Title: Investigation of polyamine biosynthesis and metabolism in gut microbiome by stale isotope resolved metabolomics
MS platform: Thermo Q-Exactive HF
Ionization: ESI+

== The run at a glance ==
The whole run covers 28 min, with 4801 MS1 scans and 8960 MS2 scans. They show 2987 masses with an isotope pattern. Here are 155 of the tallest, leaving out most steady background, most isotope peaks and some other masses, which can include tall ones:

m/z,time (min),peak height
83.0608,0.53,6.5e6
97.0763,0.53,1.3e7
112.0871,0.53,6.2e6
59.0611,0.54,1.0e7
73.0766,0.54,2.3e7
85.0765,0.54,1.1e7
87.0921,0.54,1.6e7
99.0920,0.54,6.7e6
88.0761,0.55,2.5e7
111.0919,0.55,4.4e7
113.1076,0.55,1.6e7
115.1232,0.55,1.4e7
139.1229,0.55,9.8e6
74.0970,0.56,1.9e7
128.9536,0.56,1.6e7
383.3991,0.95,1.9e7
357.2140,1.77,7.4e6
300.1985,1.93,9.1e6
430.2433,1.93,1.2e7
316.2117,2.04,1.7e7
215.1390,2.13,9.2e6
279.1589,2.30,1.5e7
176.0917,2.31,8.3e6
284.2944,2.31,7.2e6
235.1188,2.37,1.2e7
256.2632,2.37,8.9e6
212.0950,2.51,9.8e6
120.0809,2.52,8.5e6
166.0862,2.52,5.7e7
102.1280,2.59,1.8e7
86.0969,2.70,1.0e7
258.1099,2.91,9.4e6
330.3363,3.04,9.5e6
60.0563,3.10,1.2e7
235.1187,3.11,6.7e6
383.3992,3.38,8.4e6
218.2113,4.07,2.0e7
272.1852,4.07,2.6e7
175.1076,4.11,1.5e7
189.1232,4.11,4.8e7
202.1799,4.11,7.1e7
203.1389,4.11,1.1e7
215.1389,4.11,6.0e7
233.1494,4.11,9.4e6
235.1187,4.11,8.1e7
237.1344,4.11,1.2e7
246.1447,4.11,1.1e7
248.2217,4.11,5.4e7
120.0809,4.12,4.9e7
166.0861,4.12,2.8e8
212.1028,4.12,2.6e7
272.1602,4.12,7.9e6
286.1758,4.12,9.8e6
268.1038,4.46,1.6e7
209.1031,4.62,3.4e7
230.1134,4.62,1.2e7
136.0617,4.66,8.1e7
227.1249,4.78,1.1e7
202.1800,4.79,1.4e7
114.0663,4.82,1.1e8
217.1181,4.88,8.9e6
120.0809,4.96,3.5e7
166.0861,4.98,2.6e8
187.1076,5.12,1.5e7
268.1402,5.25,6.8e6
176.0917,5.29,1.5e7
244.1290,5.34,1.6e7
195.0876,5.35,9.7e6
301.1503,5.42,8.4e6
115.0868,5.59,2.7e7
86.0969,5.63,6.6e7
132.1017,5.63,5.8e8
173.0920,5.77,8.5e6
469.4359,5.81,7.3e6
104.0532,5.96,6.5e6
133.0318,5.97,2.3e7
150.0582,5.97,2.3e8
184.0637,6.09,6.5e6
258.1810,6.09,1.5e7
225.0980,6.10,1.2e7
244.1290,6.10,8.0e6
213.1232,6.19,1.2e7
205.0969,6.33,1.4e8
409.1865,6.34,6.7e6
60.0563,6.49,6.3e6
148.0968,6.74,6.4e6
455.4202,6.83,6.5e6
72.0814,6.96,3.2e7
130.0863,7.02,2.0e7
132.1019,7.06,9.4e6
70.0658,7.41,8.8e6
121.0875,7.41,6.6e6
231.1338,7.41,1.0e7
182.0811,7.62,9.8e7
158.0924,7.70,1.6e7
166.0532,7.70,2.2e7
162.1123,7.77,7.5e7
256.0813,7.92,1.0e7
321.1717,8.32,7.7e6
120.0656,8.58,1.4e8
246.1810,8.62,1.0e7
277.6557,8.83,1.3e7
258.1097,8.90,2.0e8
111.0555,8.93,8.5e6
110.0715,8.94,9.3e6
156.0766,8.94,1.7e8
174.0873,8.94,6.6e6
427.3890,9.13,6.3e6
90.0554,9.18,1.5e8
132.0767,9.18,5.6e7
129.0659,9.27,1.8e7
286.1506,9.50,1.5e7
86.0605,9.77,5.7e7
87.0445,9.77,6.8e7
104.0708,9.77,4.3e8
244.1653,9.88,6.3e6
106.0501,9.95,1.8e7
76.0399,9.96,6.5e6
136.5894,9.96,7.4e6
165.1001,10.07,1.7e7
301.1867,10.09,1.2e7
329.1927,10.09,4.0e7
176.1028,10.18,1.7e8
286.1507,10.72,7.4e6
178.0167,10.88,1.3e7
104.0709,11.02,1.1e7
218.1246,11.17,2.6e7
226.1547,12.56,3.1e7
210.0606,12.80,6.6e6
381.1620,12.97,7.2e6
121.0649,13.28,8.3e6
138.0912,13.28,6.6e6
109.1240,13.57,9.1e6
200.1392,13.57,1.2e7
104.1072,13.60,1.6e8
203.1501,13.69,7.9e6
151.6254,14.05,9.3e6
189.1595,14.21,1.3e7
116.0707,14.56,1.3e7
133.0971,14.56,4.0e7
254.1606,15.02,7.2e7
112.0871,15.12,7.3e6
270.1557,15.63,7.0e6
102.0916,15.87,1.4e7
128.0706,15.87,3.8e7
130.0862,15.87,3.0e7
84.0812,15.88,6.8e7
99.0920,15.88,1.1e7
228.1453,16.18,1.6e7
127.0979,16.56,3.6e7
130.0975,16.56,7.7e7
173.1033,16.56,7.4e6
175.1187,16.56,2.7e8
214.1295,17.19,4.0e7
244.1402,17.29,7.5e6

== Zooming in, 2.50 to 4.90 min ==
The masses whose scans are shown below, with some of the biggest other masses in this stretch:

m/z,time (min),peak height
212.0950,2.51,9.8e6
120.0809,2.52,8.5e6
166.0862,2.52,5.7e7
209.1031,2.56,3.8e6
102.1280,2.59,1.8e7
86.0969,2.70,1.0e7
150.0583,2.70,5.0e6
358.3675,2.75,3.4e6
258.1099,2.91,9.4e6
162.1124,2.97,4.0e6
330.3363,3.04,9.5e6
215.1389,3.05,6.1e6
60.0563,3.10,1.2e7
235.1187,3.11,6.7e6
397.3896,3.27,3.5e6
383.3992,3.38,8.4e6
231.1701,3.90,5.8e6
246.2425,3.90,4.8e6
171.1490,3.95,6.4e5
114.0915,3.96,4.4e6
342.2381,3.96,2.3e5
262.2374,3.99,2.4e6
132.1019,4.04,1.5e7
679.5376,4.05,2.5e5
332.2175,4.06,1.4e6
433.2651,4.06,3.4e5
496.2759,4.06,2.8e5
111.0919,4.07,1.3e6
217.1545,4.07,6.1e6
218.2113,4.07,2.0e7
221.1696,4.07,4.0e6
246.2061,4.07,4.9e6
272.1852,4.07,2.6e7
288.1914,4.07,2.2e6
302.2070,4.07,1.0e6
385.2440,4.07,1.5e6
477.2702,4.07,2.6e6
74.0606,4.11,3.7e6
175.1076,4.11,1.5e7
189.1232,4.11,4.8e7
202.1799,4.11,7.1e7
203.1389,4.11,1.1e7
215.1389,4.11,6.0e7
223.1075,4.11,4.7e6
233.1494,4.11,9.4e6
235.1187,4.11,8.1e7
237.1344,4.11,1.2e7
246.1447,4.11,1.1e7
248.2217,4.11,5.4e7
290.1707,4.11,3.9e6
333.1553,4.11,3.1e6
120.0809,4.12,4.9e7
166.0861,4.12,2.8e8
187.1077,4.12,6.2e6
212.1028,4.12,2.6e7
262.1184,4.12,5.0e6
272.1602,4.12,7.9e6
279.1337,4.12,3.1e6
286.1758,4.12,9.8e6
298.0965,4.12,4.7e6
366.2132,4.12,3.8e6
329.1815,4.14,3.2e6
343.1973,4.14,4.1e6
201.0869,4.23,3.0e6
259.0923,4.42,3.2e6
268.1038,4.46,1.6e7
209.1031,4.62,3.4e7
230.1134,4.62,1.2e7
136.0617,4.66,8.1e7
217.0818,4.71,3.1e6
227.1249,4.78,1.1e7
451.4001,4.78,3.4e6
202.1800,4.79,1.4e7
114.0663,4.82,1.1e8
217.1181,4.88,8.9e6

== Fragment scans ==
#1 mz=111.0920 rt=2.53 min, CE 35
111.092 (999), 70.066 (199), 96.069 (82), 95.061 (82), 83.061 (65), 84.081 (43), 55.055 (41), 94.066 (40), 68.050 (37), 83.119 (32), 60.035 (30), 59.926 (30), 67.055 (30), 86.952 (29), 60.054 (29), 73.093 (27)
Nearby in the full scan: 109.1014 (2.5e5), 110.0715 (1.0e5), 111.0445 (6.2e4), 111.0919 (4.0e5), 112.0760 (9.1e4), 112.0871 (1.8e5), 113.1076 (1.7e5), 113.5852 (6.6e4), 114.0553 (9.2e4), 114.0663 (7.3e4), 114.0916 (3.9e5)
Tentative composition C6H11N2+.
Assigned peaks: 55.055 C4H7+ (loss of C2H4N2); 67.055 C5H7+ (loss of CH4N2); 68.050 C4H6N+ (loss of C2H5N); 70.066 C4H8N+ (loss of C2H3N); 83.061 C4H7N2+ (loss of C2H4); 84.081 C5H10N+ (loss of HCN); 94.066 C6H8N+ (loss of NH3); 95.061 C5H7N2+ (loss of CH4); 111.092 C6H11N2+ (precursor)

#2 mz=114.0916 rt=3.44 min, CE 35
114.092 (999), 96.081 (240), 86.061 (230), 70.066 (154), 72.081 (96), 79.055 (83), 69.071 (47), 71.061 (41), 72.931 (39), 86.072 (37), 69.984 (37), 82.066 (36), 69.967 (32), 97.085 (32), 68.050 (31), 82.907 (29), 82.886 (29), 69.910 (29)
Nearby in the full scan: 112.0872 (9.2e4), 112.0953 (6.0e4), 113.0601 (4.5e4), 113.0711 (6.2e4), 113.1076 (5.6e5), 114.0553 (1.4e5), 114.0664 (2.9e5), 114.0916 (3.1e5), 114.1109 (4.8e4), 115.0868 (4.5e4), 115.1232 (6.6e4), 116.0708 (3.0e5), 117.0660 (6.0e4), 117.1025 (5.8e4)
Ion formula C6H12NO+; adduct and structure open.
Assigned peaks: 68.050 C4H6N+ (loss of C2H6O); 69.071 C5H9+ (loss of CH3NO); 70.066 C4H8N+ (loss of C2H4O); 72.081 C4H10N+ (loss of C2H2O); 79.055 C6H7+ (loss of H2O + NH3); 82.066 C5H8N+ (loss of CH4O); 86.061 C4H8NO+ (loss of C2H4); 96.081 C6H10N+ (loss of H2O); 114.092 C6H12NO+ (precursor)

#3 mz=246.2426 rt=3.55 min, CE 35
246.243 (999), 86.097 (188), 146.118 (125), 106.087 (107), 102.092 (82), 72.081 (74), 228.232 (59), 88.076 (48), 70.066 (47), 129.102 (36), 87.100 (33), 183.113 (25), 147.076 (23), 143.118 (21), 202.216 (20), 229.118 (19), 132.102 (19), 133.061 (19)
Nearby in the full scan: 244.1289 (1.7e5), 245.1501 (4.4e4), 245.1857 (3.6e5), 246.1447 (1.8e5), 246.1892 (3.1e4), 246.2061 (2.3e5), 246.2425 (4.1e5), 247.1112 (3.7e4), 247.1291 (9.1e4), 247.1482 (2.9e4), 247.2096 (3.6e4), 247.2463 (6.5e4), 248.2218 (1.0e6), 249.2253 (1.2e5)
Ion formula C14H32NO2+; adduct and structure open.
Assigned peaks: 202.216 C12H28NO+ (loss of C2H4O); 228.232 C14H30NO+ (loss of H2O); 246.243 C14H32NO2+ (precursor)

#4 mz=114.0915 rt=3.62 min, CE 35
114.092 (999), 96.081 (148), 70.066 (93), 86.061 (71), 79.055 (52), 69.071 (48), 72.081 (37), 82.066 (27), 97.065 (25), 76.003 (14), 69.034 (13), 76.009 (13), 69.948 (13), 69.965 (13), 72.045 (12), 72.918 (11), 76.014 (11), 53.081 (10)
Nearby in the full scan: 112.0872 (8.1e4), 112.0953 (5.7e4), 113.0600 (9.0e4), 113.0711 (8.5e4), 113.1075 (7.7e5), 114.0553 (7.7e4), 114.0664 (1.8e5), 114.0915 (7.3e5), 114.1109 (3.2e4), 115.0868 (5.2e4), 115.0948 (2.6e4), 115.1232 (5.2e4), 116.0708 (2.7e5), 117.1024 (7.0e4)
Ion formula C6H12NO+; adduct and structure open.
Assigned peaks: 69.034 C4H5O+ (loss of C2H7N); 69.071 C5H9+ (loss of CH3NO); 70.066 C4H8N+ (loss of C2H4O); 72.045 C3H6NO+ (loss of C3H6); 72.081 C4H10N+ (loss of C2H2O); 79.055 C6H7+ (loss of H2O + NH3); 82.066 C5H8N+ (loss of CH4O); 86.061 C4H8NO+ (loss of C2H4); 96.081 C6H10N+ (loss of H2O); 97.065 C6H9O+ (loss of NH3); 114.092 C6H12NO+ (precursor)

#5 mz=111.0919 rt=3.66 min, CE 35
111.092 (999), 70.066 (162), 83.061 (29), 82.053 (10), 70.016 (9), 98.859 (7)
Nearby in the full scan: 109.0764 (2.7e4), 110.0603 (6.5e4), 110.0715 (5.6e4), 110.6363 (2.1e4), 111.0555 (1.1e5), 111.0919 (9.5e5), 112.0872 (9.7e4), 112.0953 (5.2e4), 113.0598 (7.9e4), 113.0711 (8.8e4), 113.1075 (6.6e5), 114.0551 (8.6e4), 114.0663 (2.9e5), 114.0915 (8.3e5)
Ion formula C6H11N2+; adduct and structure open.
Assigned peaks: 70.066 C4H8N+ (loss of C2H3N); 83.061 C4H7N2+ (loss of C2H4); 111.092 C6H11N2+ (precursor)

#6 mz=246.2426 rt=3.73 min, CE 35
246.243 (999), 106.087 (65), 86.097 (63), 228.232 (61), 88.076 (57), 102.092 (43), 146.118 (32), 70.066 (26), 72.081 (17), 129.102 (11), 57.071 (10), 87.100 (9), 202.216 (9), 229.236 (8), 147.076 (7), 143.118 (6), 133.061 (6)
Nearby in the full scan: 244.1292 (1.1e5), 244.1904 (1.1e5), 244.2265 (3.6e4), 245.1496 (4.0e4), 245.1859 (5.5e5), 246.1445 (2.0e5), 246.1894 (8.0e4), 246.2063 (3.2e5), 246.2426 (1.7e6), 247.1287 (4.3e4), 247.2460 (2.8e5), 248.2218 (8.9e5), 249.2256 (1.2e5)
Ion formula C14H32NO2+; adduct and structure open.
Assigned peaks: 57.071 C4H9+; 202.216 C12H28NO+ (loss of C2H4O); 228.232 C14H30NO+ (loss of H2O); 246.243 C14H32NO2+ (precursor)

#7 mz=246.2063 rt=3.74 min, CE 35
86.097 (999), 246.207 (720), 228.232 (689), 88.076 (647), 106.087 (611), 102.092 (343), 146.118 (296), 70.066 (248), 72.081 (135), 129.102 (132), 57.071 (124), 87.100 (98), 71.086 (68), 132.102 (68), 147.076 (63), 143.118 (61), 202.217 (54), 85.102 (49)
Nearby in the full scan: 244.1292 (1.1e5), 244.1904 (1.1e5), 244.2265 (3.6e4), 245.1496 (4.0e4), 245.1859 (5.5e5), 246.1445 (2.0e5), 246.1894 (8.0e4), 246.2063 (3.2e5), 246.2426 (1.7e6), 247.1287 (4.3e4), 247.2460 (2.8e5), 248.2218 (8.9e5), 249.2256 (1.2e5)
Ion formula C13H28NO3+; adduct and structure open.
Assigned peaks: 57.071 C4H9+; 71.086 C5H11+; 85.102 C6H13+; 202.217 C12H28NO+ (loss of CO2); 246.207 C13H28NO3+ (precursor)

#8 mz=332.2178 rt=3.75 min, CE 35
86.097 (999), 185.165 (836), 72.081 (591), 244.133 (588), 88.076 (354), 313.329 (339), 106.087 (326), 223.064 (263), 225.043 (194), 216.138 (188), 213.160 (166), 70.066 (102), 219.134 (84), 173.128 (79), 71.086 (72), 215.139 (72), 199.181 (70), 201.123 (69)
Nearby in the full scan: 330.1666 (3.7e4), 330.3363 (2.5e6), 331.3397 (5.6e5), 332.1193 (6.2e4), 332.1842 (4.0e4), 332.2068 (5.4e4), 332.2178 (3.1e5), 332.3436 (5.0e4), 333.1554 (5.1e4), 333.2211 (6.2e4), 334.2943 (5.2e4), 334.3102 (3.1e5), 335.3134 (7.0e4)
Likely formula C15H29N3O5 ([M+H]+, ion C15H30N3O5+).
Assigned peaks: 70.066 C4H8N+; 71.086 C5H11+; 72.081 C4H10N+; 86.097 C5H12N+; 88.076 C4H10NO+; 106.087 C4H12NO2+; 173.128 C8H17N2O2+; 185.165 C10H21N2O+; 199.181 C11H23N2O+; 201.123 C9H17N2O3+; 213.160 C11H21N2O2+; 215.139 C10H19N2O3+; 216.138 C14H18NO+; 219.134 C9H19N2O4+

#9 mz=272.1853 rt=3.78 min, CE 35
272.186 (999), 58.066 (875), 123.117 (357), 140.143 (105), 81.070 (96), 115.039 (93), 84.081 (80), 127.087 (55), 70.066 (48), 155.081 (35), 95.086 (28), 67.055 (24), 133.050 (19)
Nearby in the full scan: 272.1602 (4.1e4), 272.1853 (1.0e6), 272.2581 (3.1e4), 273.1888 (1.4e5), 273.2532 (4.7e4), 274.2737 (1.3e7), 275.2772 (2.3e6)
Likely formula C14H25NO4 ([M+H]+, ion C14H26NO4+).
Chance of each structure for C14H25NO4 [M+H]+: COC(=O)CCC(=O)OC1CC(C)(C)NC(C)(C)C1, p=25%; CC1(C)CC(OC(=O)CCCC(=O)O)CC(C)(C)N1, p=23%; CC(CC(=O)OC1CC(C)(C)NC(C)(C)C1)C(=O)O, p=4%; something else, p=48%
Assigned peaks: 58.066 C3H8N+; 70.066 C4H8N+; 81.070 C6H9+; 84.081 C5H10N+; 115.039 C5H7O3+; 123.117 C9H15+; 140.143 C9H18N+; 272.186 C14H26NO4+ (precursor)

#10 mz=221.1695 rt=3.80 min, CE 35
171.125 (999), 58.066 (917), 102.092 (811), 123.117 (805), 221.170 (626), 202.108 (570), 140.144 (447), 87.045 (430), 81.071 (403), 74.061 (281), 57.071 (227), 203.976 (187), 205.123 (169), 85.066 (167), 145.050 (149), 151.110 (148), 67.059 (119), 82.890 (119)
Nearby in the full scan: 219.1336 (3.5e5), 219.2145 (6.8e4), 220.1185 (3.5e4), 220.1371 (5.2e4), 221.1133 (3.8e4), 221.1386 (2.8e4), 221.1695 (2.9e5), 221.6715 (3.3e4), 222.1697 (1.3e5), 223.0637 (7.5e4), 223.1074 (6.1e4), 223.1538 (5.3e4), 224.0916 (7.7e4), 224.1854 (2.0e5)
By mass alone: 102.092 C5H12NO+, 74.061 C3H8NO+.

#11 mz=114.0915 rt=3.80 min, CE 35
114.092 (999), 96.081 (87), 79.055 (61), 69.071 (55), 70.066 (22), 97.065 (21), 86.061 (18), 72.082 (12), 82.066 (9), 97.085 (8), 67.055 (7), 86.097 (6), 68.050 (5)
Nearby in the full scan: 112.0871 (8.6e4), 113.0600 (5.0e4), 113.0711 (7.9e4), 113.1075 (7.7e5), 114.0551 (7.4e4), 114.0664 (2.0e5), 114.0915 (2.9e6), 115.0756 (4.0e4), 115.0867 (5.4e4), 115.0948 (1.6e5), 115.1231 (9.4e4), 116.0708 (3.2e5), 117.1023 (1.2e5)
Ion formula C6H12NO+; adduct and structure open.
Assigned peaks: 67.055 C5H7+ (loss of CH5NO); 68.050 C4H6N+ (loss of C2H6O); 69.071 C5H9+ (loss of CH3NO); 70.066 C4H8N+ (loss of C2H4O); 72.082 C4H10N+ (loss of C2H2O); 79.055 C6H7+ (loss of H2O + NH3); 82.066 C5H8N+ (loss of CH4O); 86.061 C4H8NO+ (loss of C2H4); 86.097 C5H12N+ (loss of CO); 96.081 C6H10N+ (loss of H2O); 97.065 C6H9O+ (loss of NH3); 114.092 C6H12NO+ (precursor)

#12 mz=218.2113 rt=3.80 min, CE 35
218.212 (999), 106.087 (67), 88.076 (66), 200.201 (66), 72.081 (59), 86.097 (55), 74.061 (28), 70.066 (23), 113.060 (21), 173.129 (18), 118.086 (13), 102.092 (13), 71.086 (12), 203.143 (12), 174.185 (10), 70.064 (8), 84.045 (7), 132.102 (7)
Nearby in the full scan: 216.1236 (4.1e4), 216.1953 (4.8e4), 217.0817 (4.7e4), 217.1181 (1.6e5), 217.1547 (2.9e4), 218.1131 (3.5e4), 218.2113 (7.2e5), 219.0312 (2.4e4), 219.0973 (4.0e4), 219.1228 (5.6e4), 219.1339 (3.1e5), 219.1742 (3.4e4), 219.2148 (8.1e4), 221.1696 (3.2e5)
Likely formula C12H27NO2 ([M+H]+, ion C12H28NO2+).
Chance of each structure: 2-[2-hydroxyethyl(octyl)amino]ethanol, CCCCCCCCN(CCO)CCO as [M+H]+, p=11%; Dodecanoic acid, CCCCCCCCCCCC(=O)O as [M+NH4]+, p=5%; something else, p=84%
Assigned peaks: 70.066 C4H8N+; 71.086 C5H11+; 72.081 C4H10N+; 74.061 C3H8NO+; 86.097 C5H12N+; 88.076 C4H10NO+; 102.092 C5H12NO+; 106.087 C4H12NO2+; 118.086 C5H12NO2+; 132.102 C6H14NO2+ (loss of C6H14); 174.185 C10H24NO+ (loss of C2H4O); 200.201 C12H26NO+ (loss of H2O); 218.212 C12H28NO2+ (precursor)

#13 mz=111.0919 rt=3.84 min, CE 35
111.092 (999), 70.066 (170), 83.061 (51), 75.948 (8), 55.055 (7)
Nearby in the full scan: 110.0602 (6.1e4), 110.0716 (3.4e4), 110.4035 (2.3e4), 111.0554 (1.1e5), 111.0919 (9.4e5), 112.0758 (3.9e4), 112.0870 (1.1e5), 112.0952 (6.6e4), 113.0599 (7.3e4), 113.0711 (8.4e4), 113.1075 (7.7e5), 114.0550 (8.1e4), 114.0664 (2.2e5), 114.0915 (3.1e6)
Ion formula C6H11N2+; adduct and structure open.
Assigned peaks: 55.055 C4H7+ (loss of C2H4N2); 70.066 C4H8N+ (loss of C2H3N); 83.061 C4H7N2+ (loss of C2H4); 111.092 C6H11N2+ (precursor)

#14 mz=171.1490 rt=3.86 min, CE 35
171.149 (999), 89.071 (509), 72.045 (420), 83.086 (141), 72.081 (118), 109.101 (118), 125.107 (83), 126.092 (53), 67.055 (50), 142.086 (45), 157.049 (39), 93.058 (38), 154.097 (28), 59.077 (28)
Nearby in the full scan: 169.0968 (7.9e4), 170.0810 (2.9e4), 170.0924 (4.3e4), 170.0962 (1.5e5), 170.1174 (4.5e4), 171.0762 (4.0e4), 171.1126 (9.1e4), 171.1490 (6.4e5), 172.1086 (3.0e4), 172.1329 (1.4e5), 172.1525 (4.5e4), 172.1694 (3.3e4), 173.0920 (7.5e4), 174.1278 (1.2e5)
Ion formula C9H19N2O+; adduct and structure open.
Assigned peaks: 67.055 C5H7+; 72.045 C3H6NO+ (loss of C6H13N); 72.081 C4H10N+ (loss of C5H9NO); 83.086 C6H11+ (loss of C3H8N2O); 89.071 C3H9N2O+ (loss of C6H10); 109.101 C8H13+ (loss of CH6N2O); 125.107 C7H13N2+ (loss of C2H6O); 126.092 C7H12NO+ (loss of C2H7N); 171.149 C9H19N2O+ (precursor)

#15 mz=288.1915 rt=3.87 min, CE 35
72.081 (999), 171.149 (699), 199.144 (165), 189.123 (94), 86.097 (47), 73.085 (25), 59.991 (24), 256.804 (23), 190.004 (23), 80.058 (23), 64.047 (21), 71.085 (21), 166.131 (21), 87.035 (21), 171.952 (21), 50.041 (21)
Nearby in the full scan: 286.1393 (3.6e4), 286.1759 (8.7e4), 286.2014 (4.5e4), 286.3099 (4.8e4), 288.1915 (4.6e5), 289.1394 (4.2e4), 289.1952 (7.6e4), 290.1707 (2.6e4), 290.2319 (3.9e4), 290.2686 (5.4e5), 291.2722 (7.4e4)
Likely formula C13H25N3O4 ([M+H]+, ion C13H26N3O4+).
Chance of each structure for C13H25N3O4 [M+H]+: Val-Val-Ala, CC(NC(=O)C(NC(=O)C(N)C(C)C)C(C)C)C(=O)O, p=27%; Val-Ala-Val, CC(NC(=O)C(N)C(C)C)C(=O)NC(C(=O)O)C(C)C, p=7%; something else, p=66%
Assigned peaks: 72.081 C4H10N+; 86.097 C5H12N+; 171.149 C9H19N2O+; 189.123 C8H17N2O3+ (loss of C5H9NO); 199.144 C10H19N2O2+ (loss of C3H7NO2)

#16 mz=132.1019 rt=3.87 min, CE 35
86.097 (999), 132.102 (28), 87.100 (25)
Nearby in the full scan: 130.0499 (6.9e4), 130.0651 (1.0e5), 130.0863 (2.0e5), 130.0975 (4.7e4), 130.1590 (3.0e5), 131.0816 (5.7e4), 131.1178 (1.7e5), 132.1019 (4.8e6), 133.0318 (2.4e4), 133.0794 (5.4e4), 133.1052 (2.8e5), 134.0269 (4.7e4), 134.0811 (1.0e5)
Likely formula C6H13NO2 ([M+H]+, ion C6H14NO2+). Class: Carboxylic acids and derivatives.
Chance of each structure for C6H13NO2 [M+H]+: Leucine, CC(C)CC(N)C(=O)O, p=28%; Isoleucine, CCC(C)C(N)C(=O)O, p=8%; something else, p=64%
Assigned peaks: 86.097 C5H12N+ (loss of CH2O2); 132.102 C6H14NO2+ (precursor)

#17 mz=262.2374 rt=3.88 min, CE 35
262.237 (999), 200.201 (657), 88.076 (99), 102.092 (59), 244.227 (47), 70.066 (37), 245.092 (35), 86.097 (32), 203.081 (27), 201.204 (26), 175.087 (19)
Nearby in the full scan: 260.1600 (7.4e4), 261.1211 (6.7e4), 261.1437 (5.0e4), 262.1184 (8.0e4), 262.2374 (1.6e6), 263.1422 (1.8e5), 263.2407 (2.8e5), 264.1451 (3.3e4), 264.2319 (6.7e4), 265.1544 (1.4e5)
Ion formula C14H32NO3+; adduct and structure open.
Assigned peaks: 70.066 C4H8N+; 86.097 C5H12N+; 88.076 C4H10NO+; 102.092 C5H12NO+; 200.201 C12H26NO+ (loss of C2H6O2); 244.227 C14H30NO2+ (loss of H2O); 262.237 C14H32NO3+ (precursor)

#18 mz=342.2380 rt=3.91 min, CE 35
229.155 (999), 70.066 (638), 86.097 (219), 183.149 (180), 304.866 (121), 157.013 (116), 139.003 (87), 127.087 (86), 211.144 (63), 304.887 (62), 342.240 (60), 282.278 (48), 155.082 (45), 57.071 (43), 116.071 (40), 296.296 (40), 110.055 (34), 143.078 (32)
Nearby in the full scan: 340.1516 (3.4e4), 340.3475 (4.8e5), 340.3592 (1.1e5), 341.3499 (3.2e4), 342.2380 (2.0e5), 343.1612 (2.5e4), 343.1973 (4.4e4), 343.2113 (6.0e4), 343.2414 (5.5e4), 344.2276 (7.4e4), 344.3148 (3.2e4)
diprotin A, CCC(C)C(N)C(=O)N1CCCC1C(=O)NC(C(=O)O)C(C)CC or a close isomer (C17H31N3O4, [M+H]+).
Chance of each structure for C17H31N3O4 [M+H]+: diprotin A, CCC(C)C(N)C(=O)N1CCCC1C(=O)NC(C(=O)O)C(C)CC, p=11%; Leu-Pro-Ile, CCC(C)C(NC(=O)C1CCCN1C(=O)C(N)CC(C)C)C(=O)O, p=4%; Ile-Pro-Leu, CCC(C)C(N)C(=O)N1CCCC1C(=O)NC(CC(C)C)C(=O)O, p=4%; something else, p=81%
Assigned peaks: 57.071 C4H9+; 70.066 C4H8N+; 86.097 C5H12N+; 116.071 C5H10NO2+; 127.087 C6H11N2O+; 155.082 C7H11N2O2+; 183.149 C10H19N2O+; 211.144 C11H19N2O2+; 229.155 C11H21N2O3+; 342.240 C17H32N3O4+ (precursor)

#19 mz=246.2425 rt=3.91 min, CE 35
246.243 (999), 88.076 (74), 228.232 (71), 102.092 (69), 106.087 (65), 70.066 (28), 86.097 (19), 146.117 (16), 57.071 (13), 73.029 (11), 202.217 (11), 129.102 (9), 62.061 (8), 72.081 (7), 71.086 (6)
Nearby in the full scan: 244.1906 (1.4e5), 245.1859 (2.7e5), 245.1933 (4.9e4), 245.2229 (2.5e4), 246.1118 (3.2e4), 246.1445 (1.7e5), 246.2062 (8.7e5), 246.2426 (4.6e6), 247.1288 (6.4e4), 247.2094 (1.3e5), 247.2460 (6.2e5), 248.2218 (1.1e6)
Ion formula C14H32NO2+; adduct and structure open.
Assigned peaks: 57.071 C4H9+; 71.086 C5H11+; 73.029 C3H5O2+; 202.217 C12H28NO+ (loss of C2H4O); 228.232 C14H30NO+ (loss of H2O); 246.243 C14H32NO2+ (precursor)

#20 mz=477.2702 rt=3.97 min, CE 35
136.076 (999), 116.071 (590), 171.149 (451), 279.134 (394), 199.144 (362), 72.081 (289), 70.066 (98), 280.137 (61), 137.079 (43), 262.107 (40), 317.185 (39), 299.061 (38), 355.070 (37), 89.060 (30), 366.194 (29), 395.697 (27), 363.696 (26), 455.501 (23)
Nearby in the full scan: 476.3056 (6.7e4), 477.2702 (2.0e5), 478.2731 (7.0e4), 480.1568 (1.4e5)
Likely formula C24H36N4O6 ([M+H]+, ion C24H37N4O6+).
Chance of each structure for C24H36N4O6 [M+H]+: CC(C)C(N)C(=O)NC(C(=O)NC(Cc1ccc(O)cc1)C(=O)N1CCCC1C(=O)O)C(C)C (in silico), p=22%; something else, p=78%
Assigned peaks: 70.066 C4H8N+; 72.081 C4H10N+; 116.071 C5H10NO2+; 136.076 C8H10NO+; 171.149 C9H19N2O+; 199.144 C10H19N2O2+; 279.134 C14H19N2O4+

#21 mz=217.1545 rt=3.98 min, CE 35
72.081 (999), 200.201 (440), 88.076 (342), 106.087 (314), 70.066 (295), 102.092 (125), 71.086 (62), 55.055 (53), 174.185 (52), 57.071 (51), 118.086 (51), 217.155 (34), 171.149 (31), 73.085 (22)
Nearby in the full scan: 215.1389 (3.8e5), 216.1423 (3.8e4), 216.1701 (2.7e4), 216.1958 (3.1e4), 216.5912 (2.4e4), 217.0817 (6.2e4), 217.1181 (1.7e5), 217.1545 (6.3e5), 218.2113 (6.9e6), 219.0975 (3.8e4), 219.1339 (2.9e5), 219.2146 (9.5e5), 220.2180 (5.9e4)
Likely formula C10H20N2O3 ([M+H]+, ion C10H21N2O3+). Class: Carboxylic acids and derivatives.
Chance of each structure for C10H20N2O3 [M+H]+: Valylvaline, CC(C)C(N)C(=O)NC(C(=O)O)C(C)C, p=14%; something else, p=86%
Assigned peaks: 55.055 C4H7+; 57.071 C4H9+; 70.066 C4H8N+; 71.086 C5H11+; 72.081 C4H10N+; 88.076 C4H10NO+; 102.092 C5H12NO+; 106.087 C4H12NO2+; 118.086 C5H12NO2+ (loss of C5H9NO); 217.155 C10H21N2O3+ (precursor)

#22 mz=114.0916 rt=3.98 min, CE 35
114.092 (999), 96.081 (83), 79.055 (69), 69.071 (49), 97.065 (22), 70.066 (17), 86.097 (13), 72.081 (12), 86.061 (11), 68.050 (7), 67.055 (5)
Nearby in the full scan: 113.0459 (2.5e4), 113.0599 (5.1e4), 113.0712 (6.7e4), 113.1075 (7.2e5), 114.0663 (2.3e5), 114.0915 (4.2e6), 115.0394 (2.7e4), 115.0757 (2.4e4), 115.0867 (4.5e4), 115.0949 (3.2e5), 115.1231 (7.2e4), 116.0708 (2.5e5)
Ion formula C6H12NO+; adduct and structure open.
Assigned peaks: 67.055 C5H7+ (loss of CH5NO); 68.050 C4H6N+ (loss of C2H6O); 69.071 C5H9+ (loss of CH3NO); 70.066 C4H8N+ (loss of C2H4O); 72.081 C4H10N+ (loss of C2H2O); 79.055 C6H7+ (loss of H2O + NH3); 86.061 C4H8NO+ (loss of C2H4); 86.097 C5H12N+ (loss of CO); 96.081 C6H10N+ (loss of H2O); 97.065 C6H9O+ (loss of NH3); 114.092 C6H12NO+ (precursor)

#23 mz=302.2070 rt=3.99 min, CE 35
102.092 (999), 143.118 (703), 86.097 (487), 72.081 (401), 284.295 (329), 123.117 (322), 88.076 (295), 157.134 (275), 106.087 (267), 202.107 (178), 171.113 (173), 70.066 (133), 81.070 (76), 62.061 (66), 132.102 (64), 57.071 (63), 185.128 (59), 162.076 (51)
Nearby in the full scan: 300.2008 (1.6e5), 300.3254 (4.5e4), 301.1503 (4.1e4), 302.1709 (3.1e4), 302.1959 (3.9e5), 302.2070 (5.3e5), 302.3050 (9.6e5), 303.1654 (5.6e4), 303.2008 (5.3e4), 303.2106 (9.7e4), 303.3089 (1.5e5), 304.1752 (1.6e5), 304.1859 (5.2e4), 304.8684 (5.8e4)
Likely formula C14H27N3O4 ([M+H]+, ion C14H28N3O4+).
Assigned peaks: 57.071 C4H9+; 62.061 C2H8NO+; 70.066 C4H8N+; 72.081 C4H10N+; 81.070 C6H9+; 86.097 C5H12N+; 88.076 C4H10NO+; 102.092 C5H12NO+; 106.087 C4H12NO2+; 123.117 C9H15+; 132.102 C6H14NO2+; 143.118 C7H15N2O+; 157.134 C8H17N2O+; 162.076 C6H12NO4+; 171.113 C8H15N2O2+; 185.128 C9H17N2O2+; 202.107 C9H16NO4+

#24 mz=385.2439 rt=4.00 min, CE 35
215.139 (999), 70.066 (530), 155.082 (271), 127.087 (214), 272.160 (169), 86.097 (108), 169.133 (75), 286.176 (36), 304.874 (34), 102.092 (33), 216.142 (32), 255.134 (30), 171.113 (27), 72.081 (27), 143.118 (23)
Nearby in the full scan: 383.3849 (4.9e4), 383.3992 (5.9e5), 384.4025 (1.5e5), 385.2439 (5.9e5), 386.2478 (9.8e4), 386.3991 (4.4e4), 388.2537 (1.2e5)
Likely formula C18H32N4O5 ([M+H]+, ion C18H33N4O5+).
Chance of each structure for C18H32N4O5 [M+H]+: CC(C)CC(N)C(=O)NCC(=O)N1CCCC1C(=O)NC(C(=O)O)C(C)C (in silico), p=11%; CCC(C)C(N)C(=O)NCC(=O)N1CCCC1C(=O)NC(C(=O)O)C(C)C (in silico), p=9%; something else, p=80%
Assigned peaks: 70.066 C4H8N+; 86.097 C5H12N+; 127.087 C6H11N2O+; 155.082 C7H11N2O2+; 169.133 C9H17N2O+; 215.139 C10H19N2O3+; 272.160 C12H22N3O4+

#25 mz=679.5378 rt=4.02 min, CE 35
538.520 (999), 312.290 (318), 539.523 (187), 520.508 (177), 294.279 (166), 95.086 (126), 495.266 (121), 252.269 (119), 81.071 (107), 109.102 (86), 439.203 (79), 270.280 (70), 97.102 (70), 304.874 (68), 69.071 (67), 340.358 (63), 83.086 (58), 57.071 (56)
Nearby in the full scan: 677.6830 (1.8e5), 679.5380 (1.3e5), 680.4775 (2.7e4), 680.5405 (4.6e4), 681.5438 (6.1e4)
Likely formula C36H75N2O7P ([M+H]+, ion C36H76N2O7P+). Class: Organic phosphoric acids and derivatives.
Assigned peaks: 57.071 C4H9+; 69.071 C5H9+; 81.071 C6H9+; 83.086 C6H11+; 95.086 C7H11+; 97.102 C7H13+; 109.102 C8H13+; 252.269 C17H34N+; 270.280 C17H36NO+; 294.279 C19H36NO+; 312.290 C19H38NO2+; 340.358 C22H46NO+; 520.508 C34H66NO2+; 538.520 C34H68NO3+

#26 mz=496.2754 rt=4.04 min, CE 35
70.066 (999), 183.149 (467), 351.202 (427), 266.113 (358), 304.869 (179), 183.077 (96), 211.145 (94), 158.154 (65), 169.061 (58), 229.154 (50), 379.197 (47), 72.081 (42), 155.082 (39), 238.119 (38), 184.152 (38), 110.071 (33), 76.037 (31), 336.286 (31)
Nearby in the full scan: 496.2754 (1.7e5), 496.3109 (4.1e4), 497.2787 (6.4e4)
Likely formula C23H37N5O7 ([M+H]+, ion C23H38N5O7+). Class: Polypeptides.
Chance of each structure for C23H37N5O7 [M+H]+: CCC(C)C(NC(=O)C1CCCN1C(=O)CNC(=O)C1CCC(=O)N1)C(=O)NC(C(=O)O)C(C)C (in silico), p=8%; CC(C)CC(NC(=O)C1CCCN1C(=O)CNC(=O)C1CCC(=O)N1)C(=O)NC(C(=O)O)C(C)C (in silico), p=6%; something else, p=86%
Assigned peaks: 70.066 C4H8N+; 72.081 C4H10N+; 158.154 C9H20NO+; 169.061 C7H9N2O3+; 183.077 C8H11N2O3+; 183.149 C10H19N2O+; 211.145 C11H19N2O2+; 229.154 C11H21N2O3+; 266.113 C12H16N3O4+

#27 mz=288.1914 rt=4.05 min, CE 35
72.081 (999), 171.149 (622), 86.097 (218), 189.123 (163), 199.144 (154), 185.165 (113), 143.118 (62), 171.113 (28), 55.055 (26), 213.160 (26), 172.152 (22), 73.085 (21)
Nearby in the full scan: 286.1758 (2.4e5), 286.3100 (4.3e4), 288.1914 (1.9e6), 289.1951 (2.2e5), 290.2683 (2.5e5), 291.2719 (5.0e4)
Likely formula C13H25N3O4 ([M+H]+, ion C13H26N3O4+).
Chance of each structure for C13H25N3O4 [M+H]+: Val-Val-Ala, CC(NC(=O)C(NC(=O)C(N)C(C)C)C(C)C)C(=O)O, p=27%; Val-Ala-Val, CC(NC(=O)C(N)C(C)C)C(=O)NC(C(=O)O)C(C)C, p=7%; something else, p=66%
Assigned peaks: 72.081 C4H10N+; 86.097 C5H12N+; 143.118 C7H15N2O+; 171.149 C9H19N2O+; 185.165 C10H21N2O+; 189.123 C8H17N2O3+ (loss of C5H9NO); 199.144 C10H19N2O2+ (loss of C3H7NO2)

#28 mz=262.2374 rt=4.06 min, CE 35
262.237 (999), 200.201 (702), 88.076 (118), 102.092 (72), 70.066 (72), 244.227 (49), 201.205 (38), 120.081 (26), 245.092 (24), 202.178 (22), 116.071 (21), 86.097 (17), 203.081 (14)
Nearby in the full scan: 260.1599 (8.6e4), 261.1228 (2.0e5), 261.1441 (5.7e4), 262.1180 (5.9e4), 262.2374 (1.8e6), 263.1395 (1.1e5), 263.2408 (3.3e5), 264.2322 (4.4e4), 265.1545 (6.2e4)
Ion formula C14H32NO3+; adduct and structure open.
Assigned peaks: 70.066 C4H8N+; 88.076 C4H10NO+; 102.092 C5H12NO+; 200.201 C12H26NO+ (loss of C2H6O2); 244.227 C14H30NO2+ (loss of H2O); 262.237 C14H32NO3+ (precursor)

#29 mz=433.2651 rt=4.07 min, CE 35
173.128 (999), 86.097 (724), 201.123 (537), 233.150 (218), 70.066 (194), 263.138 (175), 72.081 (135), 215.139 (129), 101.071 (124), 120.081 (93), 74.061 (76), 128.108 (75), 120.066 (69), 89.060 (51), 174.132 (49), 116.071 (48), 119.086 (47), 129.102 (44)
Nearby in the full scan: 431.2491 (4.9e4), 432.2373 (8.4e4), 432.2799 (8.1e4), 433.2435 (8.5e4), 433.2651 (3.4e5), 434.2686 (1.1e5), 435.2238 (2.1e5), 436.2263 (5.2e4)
Likely formula C19H36N4O7 ([M+H]+, ion C19H37N4O7+).
Chance of each structure for C19H36N4O7 [M+H]+: CC(C)CC(NC(=O)C(NC(=O)C(N)C(C)O)C(C)C)C(=O)NC(C(=O)O)C(C)O (in silico), p=8%; CCC(C)C(NC(=O)C(NC(=O)C(N)C(C)O)C(C)C)C(=O)NC(C(=O)O)C(C)O (in silico), p=3%; something else, p=89%
Assigned peaks: 70.066 C4H8N+; 72.081 C4H10N+; 74.061 C3H8NO+; 86.097 C5H12N+; 89.060 C4H9O2+; 101.071 C4H9N2O+; 116.071 C5H10NO2+; 119.086 C9H11+; 120.066 C4H10NO3+; 120.081 C8H10N+; 128.108 C7H14NO+; 129.102 C6H13N2O+; 173.128 C8H17N2O2+; 201.123 C9H17N2O3+; 215.139 C10H19N2O3+; 233.150 C10H21N2O4+

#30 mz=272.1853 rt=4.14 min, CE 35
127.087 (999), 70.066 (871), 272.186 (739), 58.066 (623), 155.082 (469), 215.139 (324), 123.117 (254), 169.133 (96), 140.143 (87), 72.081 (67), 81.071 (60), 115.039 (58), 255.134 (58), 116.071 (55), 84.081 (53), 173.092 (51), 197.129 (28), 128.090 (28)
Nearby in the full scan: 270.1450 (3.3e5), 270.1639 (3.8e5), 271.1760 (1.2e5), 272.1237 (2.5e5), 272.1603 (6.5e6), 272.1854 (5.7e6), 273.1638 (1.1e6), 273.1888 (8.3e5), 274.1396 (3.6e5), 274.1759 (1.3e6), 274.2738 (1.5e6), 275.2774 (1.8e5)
Likely formula C14H25NO4 ([M+H]+, ion C14H26NO4+). The spectrum may be mixed.

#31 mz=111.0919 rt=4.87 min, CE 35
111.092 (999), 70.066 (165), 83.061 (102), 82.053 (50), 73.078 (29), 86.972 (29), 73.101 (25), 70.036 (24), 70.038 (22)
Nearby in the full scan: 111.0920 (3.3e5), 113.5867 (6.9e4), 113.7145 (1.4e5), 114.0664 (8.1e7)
Ion formula C6H11N2+; adduct and structure open.
Assigned peaks: 70.066 C4H8N+ (loss of C2H3N); 83.061 C4H7N2+ (loss of C2H4); 111.092 C6H11N2+ (precursor)

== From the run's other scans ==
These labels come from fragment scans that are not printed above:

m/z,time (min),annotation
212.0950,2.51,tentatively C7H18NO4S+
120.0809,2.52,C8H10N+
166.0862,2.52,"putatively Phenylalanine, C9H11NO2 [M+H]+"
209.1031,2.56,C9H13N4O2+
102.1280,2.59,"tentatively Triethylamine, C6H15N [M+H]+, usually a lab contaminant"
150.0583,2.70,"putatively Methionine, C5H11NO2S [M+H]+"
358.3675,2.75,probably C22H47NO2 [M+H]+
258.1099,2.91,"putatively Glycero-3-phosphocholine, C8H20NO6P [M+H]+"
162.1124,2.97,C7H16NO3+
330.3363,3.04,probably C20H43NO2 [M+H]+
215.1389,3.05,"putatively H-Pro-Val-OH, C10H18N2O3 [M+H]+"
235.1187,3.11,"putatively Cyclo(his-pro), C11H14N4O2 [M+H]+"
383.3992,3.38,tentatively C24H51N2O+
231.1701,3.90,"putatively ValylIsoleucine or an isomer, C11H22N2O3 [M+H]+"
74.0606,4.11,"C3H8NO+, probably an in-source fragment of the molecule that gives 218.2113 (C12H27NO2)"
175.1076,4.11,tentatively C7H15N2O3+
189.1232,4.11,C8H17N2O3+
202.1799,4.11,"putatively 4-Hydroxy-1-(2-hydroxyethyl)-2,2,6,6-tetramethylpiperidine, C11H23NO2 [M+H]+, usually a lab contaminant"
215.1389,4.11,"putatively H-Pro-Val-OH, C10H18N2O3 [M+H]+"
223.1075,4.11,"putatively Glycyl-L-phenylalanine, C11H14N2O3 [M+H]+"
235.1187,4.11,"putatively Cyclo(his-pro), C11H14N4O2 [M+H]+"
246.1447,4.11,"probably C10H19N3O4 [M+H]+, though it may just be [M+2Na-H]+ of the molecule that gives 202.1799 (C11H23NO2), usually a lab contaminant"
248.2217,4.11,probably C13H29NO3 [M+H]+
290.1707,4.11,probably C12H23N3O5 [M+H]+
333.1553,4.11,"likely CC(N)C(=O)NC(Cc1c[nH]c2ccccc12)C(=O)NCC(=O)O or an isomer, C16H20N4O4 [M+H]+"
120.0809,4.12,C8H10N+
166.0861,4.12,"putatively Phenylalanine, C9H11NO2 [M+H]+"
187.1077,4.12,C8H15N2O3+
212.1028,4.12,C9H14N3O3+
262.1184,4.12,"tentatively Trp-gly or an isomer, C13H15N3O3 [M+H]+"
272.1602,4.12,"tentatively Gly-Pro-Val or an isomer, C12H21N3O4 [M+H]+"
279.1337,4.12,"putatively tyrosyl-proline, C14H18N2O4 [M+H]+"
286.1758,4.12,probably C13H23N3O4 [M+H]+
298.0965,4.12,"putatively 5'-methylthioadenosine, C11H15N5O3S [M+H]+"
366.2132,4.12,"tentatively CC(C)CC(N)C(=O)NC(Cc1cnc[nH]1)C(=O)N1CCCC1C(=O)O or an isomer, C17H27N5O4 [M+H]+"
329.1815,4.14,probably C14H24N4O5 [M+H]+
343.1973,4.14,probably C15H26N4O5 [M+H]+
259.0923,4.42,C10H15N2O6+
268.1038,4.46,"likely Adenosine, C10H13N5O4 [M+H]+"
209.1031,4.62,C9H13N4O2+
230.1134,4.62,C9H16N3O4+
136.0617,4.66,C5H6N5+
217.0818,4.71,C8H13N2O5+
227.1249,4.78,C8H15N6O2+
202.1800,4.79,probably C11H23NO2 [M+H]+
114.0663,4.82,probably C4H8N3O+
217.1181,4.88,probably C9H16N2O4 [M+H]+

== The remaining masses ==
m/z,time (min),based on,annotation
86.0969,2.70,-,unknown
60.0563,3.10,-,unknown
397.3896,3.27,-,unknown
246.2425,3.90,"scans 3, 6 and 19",C14H32NO2+
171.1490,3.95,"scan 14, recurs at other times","C9H19N2O+ (perhaps background, or a peak's tail)"
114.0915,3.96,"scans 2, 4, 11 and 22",C6H12NO+
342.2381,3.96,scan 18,"diprotin A or an isomer, C17H31N3O4 [M+H]+"
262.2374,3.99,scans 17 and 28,C14H32NO3+
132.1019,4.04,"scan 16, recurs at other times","probably C6H13NO2 [M+H]+ (perhaps background, or a peak's tail)"
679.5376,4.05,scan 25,probably C36H75N2O7P [M+H]+
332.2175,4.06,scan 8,probably C15H29N3O5 [M+H]+
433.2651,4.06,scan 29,probably C19H36N4O7 [M+H]+
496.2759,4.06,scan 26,probably C23H37N5O7 [M+H]+
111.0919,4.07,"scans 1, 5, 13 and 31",tentatively C6H11N2+
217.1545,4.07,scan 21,probably C10H20N2O3 [M+H]+
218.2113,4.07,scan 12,probably C12H27NO2 [M+H]+
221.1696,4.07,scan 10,unknown
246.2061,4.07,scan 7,C13H28NO3+
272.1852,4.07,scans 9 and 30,probably C14H25NO4 [M+H]+
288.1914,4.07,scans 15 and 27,probably C13H25N3O4 [M+H]+
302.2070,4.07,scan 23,probably C14H27N3O4 [M+H]+
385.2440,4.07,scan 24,probably C18H32N4O5 [M+H]+
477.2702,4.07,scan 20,probably C24H36N4O6 [M+H]+
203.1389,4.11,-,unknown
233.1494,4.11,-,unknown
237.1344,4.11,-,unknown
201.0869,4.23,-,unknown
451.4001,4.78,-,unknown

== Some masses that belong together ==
- At 4.07 min, 2 masses probably come from one molecule, C12H27NO2: 218.2113 [M+H]+ and 74.0606 fragment.